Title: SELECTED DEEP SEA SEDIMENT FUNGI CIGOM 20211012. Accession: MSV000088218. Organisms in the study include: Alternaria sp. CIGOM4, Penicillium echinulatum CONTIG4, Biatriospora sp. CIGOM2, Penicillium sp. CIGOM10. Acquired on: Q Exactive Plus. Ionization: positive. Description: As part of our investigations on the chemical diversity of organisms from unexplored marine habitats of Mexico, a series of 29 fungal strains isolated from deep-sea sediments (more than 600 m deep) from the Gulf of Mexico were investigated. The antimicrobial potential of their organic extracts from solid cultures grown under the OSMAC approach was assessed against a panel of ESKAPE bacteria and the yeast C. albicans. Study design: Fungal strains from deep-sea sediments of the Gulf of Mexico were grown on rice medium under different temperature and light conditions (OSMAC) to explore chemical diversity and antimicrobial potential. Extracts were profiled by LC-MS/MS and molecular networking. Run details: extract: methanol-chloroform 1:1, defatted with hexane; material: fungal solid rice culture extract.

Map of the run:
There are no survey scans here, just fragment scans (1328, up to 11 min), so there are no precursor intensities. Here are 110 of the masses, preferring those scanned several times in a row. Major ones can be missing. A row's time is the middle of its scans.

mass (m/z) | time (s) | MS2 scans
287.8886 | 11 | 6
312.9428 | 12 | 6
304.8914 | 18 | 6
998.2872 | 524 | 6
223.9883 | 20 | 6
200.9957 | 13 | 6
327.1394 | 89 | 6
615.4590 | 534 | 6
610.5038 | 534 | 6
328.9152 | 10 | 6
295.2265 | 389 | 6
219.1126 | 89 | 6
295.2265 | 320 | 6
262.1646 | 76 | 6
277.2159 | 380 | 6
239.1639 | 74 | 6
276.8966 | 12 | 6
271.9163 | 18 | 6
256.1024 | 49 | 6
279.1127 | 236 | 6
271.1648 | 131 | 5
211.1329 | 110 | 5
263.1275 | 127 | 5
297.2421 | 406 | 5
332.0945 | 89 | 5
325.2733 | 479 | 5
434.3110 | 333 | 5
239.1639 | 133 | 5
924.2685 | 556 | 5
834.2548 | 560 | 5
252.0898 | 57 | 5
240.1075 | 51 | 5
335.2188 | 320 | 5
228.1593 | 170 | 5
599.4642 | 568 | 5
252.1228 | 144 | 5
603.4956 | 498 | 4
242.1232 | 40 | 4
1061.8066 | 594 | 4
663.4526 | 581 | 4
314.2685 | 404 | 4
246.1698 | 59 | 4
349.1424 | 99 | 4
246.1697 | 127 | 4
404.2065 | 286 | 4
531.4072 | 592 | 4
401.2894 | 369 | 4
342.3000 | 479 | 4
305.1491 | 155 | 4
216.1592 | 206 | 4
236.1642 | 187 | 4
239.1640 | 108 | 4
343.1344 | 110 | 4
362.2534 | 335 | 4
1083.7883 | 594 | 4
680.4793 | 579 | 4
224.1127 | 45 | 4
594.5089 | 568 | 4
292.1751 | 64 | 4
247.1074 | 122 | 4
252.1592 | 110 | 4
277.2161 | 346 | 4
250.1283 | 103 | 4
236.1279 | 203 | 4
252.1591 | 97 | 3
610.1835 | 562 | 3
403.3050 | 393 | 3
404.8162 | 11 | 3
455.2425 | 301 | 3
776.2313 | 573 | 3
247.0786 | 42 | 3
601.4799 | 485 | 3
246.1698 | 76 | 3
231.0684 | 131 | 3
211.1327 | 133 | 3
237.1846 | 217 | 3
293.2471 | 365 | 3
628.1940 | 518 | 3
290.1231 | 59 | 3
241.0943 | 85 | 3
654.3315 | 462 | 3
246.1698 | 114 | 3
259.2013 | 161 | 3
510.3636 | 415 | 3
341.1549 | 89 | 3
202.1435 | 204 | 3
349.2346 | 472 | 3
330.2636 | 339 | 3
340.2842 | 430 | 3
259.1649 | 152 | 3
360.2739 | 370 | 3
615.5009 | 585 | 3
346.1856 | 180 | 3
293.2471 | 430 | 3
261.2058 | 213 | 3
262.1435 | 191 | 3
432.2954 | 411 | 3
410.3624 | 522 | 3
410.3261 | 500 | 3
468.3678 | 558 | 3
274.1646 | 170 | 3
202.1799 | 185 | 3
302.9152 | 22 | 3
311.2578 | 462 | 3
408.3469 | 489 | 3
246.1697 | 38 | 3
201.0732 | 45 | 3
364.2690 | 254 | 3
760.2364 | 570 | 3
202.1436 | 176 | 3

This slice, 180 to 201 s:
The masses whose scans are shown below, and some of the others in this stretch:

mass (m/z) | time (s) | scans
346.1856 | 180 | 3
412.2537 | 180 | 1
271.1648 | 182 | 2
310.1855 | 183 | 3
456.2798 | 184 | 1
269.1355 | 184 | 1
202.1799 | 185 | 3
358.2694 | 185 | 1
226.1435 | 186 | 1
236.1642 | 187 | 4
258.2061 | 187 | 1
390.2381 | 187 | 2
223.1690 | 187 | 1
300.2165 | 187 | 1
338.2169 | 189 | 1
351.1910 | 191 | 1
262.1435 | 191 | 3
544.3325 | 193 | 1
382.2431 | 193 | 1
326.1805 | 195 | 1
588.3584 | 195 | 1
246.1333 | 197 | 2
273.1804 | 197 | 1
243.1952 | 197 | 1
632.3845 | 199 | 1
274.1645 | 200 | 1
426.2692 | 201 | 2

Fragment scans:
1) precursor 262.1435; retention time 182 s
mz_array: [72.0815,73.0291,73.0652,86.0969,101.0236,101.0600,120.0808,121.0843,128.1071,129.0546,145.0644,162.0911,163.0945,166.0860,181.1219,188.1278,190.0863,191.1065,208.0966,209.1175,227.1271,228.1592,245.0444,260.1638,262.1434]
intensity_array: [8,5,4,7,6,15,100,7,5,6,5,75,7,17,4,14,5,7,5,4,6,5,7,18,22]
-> Tentative formulas, best first: C15H20NO3+, score 0.83. Under C15H20NO3+: fragments: 209.1175 C12H17O3+, 208.0966 C11H14NO3+, 191.1065 C12H15O2+, 190.0863 C11H12NO2+, 181.1219 C11H17O2+, 166.0860 C9H12NO2+, 162.0911 C10H12NO+, 145.0644 C10H9O+, 129.0546 C6H9O3+, 128.1071 C7H14NO+, 120.0808 C8H10N+, 101.0600 C5H9O2+, 101.0236 C4H5O3+, 86.0969 C5H12N+, 73.0652 C4H9O+, 73.0291 C3H5O2+, 72.0815 C4H10N+. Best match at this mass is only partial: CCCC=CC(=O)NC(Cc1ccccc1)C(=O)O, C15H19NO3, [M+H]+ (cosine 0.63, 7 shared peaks).

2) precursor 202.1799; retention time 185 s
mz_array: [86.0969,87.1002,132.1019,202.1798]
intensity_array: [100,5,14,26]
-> C11H24NO2+; most likely C11H23NO2 as [M+H]+. No structure assigned. Confidence 0.79.
Peaks: 86.0969: C5H12N+; 132.1019: C6H14NO2+; 202.1798: C11H24NO2+ precursor

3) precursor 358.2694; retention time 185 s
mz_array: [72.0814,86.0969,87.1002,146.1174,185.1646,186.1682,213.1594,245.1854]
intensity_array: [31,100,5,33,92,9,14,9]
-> C18H36N3O4+; most likely C18H35N3O4 as [M+H]+. No structure assigned. Confidence 0.99.
Peaks: 72.0814: C4H10N+; 86.0969: C5H12N+; 146.1174: C7H16NO2+; 185.1646: C10H21N2O+; 213.1594: C11H21N2O2+; 245.1854: C12H25N2O3+

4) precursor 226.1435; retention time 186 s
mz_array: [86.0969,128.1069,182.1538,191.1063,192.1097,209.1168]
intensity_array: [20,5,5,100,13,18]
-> Ion formula C12H20NO3+; adduct and structure open. Confidence 1.00.
Peaks: 182.1538: C11H20NO+; 191.1063: C12H15O2+; 209.1168: C12H17O3+

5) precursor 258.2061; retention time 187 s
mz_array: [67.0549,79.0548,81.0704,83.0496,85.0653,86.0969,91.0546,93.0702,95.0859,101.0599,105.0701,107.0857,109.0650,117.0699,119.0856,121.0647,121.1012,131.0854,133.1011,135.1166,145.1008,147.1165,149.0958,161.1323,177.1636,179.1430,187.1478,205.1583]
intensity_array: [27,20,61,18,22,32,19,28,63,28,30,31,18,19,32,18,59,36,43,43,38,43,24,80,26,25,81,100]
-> Ion formula C14H28NO3+; adduct and structure open. Confidence 1.00.
Peaks: 67.0549: C5H7+; 79.0548: C6H7+; 81.0704: C6H9+; 83.0496: C5H7O+; 85.0653: C5H9O+; 91.0546: C7H7+; 93.0702: C7H9+; 95.0859: C7H11+; 101.0599: C5H9O2+; 105.0701: C8H9+; 107.0857: C8H11+; 109.0650: C7H9O+; 117.0699: C9H9+; 119.0856: C9H11+; 121.0647: C8H9O+; 131.0854: C10H11+; 133.1011: C10H13+; 145.1008: C11H13+; 147.1165: C11H15+; 161.1323: C12H17+; 177.1636: C13H21+; 179.1430: C12H19O+; 187.1478: C14H19+; 205.1583: C14H21O+

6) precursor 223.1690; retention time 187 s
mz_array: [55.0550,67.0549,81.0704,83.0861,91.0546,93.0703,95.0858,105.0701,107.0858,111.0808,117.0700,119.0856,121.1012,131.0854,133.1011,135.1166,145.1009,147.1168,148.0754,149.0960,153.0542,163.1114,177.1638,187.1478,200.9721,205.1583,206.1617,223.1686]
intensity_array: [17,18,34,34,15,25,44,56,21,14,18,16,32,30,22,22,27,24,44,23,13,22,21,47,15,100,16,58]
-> C14H23O2+; most likely C14H22O2 as [M+H]+. No structure assigned. Confidence 0.76.
Peaks: 55.0550: C4H7+; 67.0549: C5H7+; 81.0704: C6H9+; 83.0861: C6H11+; 91.0546: C7H7+; 93.0703: C7H9+; 95.0858: C7H11+; 105.0701: C8H9+; 107.0858: C8H11+; 111.0808: C7H11O+; 117.0700: C9H9+; 119.0856: C9H11+; 133.1011: C10H13+; 145.1009: C11H13+; 147.1168: C11H15+; 149.0960: C10H13O+; 163.1114: C11H15O+; 177.1638: C13H21+; 187.1478: C14H19+; 205.1583: C14H21O+; 223.1686: C14H23O2+ precursor

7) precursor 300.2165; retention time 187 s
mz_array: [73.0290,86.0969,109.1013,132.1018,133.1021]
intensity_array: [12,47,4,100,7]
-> C16H30NO4+; most likely C16H29NO4 as [M+H]+. No structure assigned. Confidence 0.94.
Peaks: 73.0290: C3H5O2+; 86.0969: C5H12N+; 109.1013: C8H13+; 132.1018: C6H14NO2+; 133.1021: C10H13+

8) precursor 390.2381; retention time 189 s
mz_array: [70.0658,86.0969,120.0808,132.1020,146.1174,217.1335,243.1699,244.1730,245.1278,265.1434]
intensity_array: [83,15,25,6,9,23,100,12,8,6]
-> C21H32N3O4+; most likely C21H31N3O4 as [M+H]+. No structure assigned. Confidence 0.98.
Peaks: 70.0658: C4H8N+; 86.0969: C5H12N+; 120.0808: C8H10N+; 132.1020: C6H14NO2+; 146.1174: C7H16NO2+; 217.1335: C13H17N2O+; 243.1699: C12H23N2O3+; 265.1434: C15H21O4+
Possible structures for C21H31N3O4 [M+H]+ (probability): COC(=O)C(CC(C)C)NC(=O)C1CCCN1C(=O)C(N)Cc1ccccc1 (in silico) (0.12); CCC(C)C(NC(=O)C1CCCN1C(=O)C(N)Cc1ccccc1)C(=O)OC (in silico) (0.06); none of these (0.82)

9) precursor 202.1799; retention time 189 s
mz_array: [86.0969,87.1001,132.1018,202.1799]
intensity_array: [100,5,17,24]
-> C11H24NO2+; most likely C11H23NO2 as [M+H]+. No structure assigned. Confidence 0.98.
Peaks: 86.0969: C5H12N+; 132.1018: C6H14NO2+; 202.1799: C11H24NO2+ precursor

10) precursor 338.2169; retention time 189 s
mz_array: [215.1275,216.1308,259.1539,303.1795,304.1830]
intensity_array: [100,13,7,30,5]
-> C15H32NO7+; most likely C15H28O7 as [M+NH4]+. No structure assigned. Some main peaks are unassigned, so the spectrum may be mixed.

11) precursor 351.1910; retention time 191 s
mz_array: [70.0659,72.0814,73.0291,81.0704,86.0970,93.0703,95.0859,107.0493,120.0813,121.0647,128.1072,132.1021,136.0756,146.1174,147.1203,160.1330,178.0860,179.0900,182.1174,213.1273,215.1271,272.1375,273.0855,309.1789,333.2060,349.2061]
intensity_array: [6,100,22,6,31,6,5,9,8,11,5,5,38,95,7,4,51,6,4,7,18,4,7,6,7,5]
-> Ion formula probably C18H27N2O5+. Confidence 0.55.
Peaks: 70.0659: C4H8N+; 72.0814: C4H10N+; 73.0291: C3H5O2+; 81.0704: C6H9+; 86.0970: C5H12N+; 93.0703: C7H9+; 95.0859: C7H11+; 107.0493: C7H7O+; 120.0813: C8H10N+; 121.0647: C8H9O+; 128.1072: C7H14NO+; 132.1021: C6H14NO2+; 136.0756: C8H10NO+; 146.1174: C7H16NO2+; 160.1330: C8H18NO2+; 178.0860: C10H12NO2+; 182.1174: C10H16NO2+; 213.1273: C15H17O+; 215.1271: C11H19O4+

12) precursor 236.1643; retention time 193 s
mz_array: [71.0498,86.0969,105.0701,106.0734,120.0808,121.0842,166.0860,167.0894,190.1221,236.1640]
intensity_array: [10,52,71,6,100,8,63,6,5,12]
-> C14H22NO2+; most likely C14H21NO2 as [M+H]+. No structure assigned. Confidence 0.95.
Peaks: 71.0498: C4H7O+; 86.0969: C5H12N+; 105.0701: C8H9+; 120.0808: C8H10N+; 166.0860: C9H12NO2+; 190.1221: C12H16NO+; 236.1640: C14H22NO2+ precursor
Possible structures for C14H21NO2 [M+H]+ (probability): 4-methyl-2-(2-phenylethylamino)pentanoic acid, CC(C)CC(NCCc1ccccc1)C(=O)O (0.15); 2-(pentan-2-ylamino)-3-phenylpropanoic acid, CCCC(C)NC(Cc1ccccc1)C(=O)O (0.06); 3-methyl-2-(2-phenylethylamino)pentanoic acid, CCC(C)C(NCCc1ccccc1)C(=O)O (0.04); none of these (0.75)

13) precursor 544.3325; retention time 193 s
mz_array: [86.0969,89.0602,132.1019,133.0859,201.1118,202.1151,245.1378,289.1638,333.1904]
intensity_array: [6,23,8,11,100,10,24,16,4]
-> [M+NH4]+ of C24H46O12; best candidate, uncertain: O=C(CCCCCCC(=O)OCCOCCOCCOCCO)OCCOCCOCCOCCO. Confidence 0.60.
Peaks: 89.0602: C4H9O2+; 133.0859: C6H13O3+; 201.1118: C10H17O4+; 245.1378: C12H21O5+
Possible structures for C24H46O12 [M+NH4]+ (probability): O=C(CCCCCCC(=O)OCCOCCOCCOCCO)OCCOCCOCCOCCO (0.60); none of these (0.40)

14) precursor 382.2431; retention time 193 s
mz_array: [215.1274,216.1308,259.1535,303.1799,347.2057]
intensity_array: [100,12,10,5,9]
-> C17H36NO8+; most likely C17H32O8 as [M+NH4]+. No structure assigned. Some main peaks are unassigned, so the spectrum may be mixed.

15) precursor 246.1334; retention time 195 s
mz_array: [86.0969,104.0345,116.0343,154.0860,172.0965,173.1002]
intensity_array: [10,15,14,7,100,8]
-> C11H20NO5+; most likely C11H19NO5 as [M+H]+. No structure assigned. Confidence 0.99.
Peaks: 86.0969: C5H12N+; 104.0345: C3H6NO3+; 116.0343: C4H6NO3+; 154.0860: C8H12NO2+; 172.0965: C8H14NO3+

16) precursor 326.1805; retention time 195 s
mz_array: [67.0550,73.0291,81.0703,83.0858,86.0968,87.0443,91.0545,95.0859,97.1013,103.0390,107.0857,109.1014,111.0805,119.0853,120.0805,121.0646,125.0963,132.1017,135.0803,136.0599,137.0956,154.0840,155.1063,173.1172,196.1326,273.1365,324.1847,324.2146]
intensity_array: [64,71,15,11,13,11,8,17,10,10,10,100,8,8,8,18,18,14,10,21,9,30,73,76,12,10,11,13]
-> Ion formula probably C13H28NO8+. Confidence 0.68.
Peaks: 67.0550: C5H7+; 73.0291: C3H5O2+; 81.0703: C6H9+; 83.0858: C6H11+; 87.0443: C4H7O2+; 91.0545: C7H7+; 95.0859: C7H11+; 97.1013: C7H13+; 103.0390: C4H7O3+; 107.0857: C8H11+; 109.1014: C8H13+; 111.0805: C7H11O+; 119.0853: C9H11+; 121.0646: C8H9O+; 125.0963: C8H13O+; 135.0803: C9H11O+; 137.0956: C9H13O+; 155.1063: C9H15O2+; 173.1172: C9H17O3+; 196.1326: C11H18NO2+

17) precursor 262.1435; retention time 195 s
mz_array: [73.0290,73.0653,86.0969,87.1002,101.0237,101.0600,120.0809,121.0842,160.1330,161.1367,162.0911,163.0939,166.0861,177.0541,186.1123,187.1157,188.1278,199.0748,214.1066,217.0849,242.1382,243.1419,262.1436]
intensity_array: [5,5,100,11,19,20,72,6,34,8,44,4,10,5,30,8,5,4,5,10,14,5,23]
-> C15H20NO3+; most likely C15H19NO3 as [M+H]+. No structure assigned. Confidence 0.82.
Peaks: 73.0290: C3H5O2+; 73.0653: C4H9O+; 86.0969: C5H12N+; 101.0237: C4H5O3+; 101.0600: C5H9O2+; 120.0809: C8H10N+; 162.0911: C10H12NO+; 166.0861: C9H12NO2+; 177.0541: C10H9O3+; 186.1123: C9H16NO3+; 199.0748: C13H11O2+; 262.1436: C15H20NO3+ precursor

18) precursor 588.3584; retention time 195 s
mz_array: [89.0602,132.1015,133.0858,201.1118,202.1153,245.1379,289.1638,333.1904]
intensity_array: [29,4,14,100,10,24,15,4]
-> C26H54NO13+; most likely C26H50O13 as [M+NH4]+. No structure assigned. Confidence 0.98.
Peaks: 89.0602: C4H9O2+; 133.0858: C6H13O3+; 201.1118: C10H17O4+; 245.1379: C12H21O5+
Possible structures for C26H50O13 [M+NH4]+ (probability): O=C(CCCCCCC(=O)OCCOCCOCCOCCOCCO)OCCOCCOCCOCCO (in silico) (0.19); none of these (0.81)

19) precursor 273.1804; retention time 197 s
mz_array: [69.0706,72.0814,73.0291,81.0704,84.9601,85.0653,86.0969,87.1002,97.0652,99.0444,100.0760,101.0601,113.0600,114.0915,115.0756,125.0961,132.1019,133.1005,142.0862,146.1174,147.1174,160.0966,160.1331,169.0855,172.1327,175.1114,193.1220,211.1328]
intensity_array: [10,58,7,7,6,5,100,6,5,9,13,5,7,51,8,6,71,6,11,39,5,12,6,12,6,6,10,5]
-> By mass alone: 160.1331 C8H18NO2+, 160.0966 C7H14NO3+, 146.1174 C7H16NO2+, 142.0862 C7H12NO2+, 132.1019 C6H14NO2+, 125.0961 C8H13O+, 115.0756 C6H11O2+, 114.0915 C6H12NO+, 113.0600 C6H9O2+, 101.0601 C5H9O2+, 100.0760 C5H10NO+, 99.0444 C5H7O2+, 97.0652 C6H9O+, 86.0969 C5H12N+, 85.0653 C5H9O+, 81.0704 C6H9+. No confident formula. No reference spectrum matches.

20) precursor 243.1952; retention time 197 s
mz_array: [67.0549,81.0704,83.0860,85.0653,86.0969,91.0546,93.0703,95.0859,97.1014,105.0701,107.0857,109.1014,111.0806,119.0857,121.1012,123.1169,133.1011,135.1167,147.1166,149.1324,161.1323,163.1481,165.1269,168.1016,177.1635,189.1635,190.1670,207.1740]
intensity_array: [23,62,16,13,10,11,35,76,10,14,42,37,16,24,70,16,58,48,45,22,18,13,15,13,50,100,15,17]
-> Losses from the precursor: 2 H2O to 207.1740, 3 H2O to 189.1635. By mass alone: 123.1169 C9H15+, 111.0806 C7H11O+, 109.1014 C8H13+, 97.1014 C7H13+, 95.0859 C7H11+, 85.0653 C5H9O+, 83.0860 C6H11+, 81.0704 C6H9+. No confident formula. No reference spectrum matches.

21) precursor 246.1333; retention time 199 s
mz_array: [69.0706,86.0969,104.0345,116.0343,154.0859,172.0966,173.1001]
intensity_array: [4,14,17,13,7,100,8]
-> C11H20NO5+; most likely C11H19NO5 as [M+H]+. No structure assigned. Confidence 0.98. Likely class: Carboxylic acids and derivatives.
Peaks: 69.0706: C5H9+; 86.0969: C5H12N+; 104.0345: C3H6NO3+; 116.0343: C4H6NO3+; 154.0859: C8H12NO2+; 172.0966: C8H14NO3+

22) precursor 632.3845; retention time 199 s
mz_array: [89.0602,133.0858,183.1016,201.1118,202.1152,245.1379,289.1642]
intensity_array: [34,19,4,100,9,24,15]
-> C28H58NO14+; most likely C28H54O14 as [M+NH4]+. No structure assigned. Confidence 0.99.
Peaks: 89.0602: C4H9O2+; 133.0858: C6H13O3+; 183.1016: C10H15O3+; 201.1118: C10H17O4+; 245.1379: C12H21O5+; 289.1642: C14H25O6+
Possible structures for C28H54O14 [M+NH4]+ (probability): O=C(CCCCCCC(=O)OCCOCCOCCOCCOCCO)OCCOCCOCCOCCOCCO (in silico) (0.13); O=C(O)CCCCCCC(=O)OCCOCCOCCOCCOCCOCCOCCOCCOCCOCCO (in silico) (0.06); none of these (0.81)

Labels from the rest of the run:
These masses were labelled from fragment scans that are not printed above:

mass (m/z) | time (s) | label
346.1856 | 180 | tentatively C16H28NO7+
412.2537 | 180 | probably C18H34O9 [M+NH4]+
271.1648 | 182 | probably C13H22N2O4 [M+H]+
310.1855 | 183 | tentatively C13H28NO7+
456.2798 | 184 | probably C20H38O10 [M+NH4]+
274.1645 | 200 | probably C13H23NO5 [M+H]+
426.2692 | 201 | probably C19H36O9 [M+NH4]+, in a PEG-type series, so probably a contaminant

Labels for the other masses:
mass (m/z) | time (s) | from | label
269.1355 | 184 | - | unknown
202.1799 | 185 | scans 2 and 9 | probably C11H23NO2 [M+H]+
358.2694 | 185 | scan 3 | probably C18H35N3O4 [M+H]+
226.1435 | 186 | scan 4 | C12H20NO3+
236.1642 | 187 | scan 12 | probably C14H21NO2 [M+H]+
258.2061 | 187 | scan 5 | C14H28NO3+
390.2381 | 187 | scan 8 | probably C21H31N3O4 [M+H]+
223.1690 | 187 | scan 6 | probably C14H22O2 [M+H]+
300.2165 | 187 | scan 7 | probably C16H29NO4 [M+H]+
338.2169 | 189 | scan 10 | probably C15H28O7 [M+NH4]+ (the spectrum may be mixed), in a PEG-type series, so probably a contaminant
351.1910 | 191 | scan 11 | tentatively C18H27N2O5+
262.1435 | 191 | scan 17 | probably C15H19NO3 [M+H]+
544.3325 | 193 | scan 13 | tentatively O=C(CCCCCCC(=O)OCCOCCOCCOCCO)OCCOCCOCCOCCO, C24H46O12 [M+NH4]+, usually a lab contaminant
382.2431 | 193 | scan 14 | probably C17H32O8 [M+NH4]+ (the spectrum may be mixed), in a PEG-type series, so probably a contaminant
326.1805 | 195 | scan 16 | tentatively C13H28NO8+
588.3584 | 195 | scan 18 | probably C26H50O13 [M+NH4]+
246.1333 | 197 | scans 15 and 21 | probably C11H19NO5 [M+H]+
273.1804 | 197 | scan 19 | unknown
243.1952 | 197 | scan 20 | unknown
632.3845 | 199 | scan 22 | probably C28H54O14 [M+NH4]+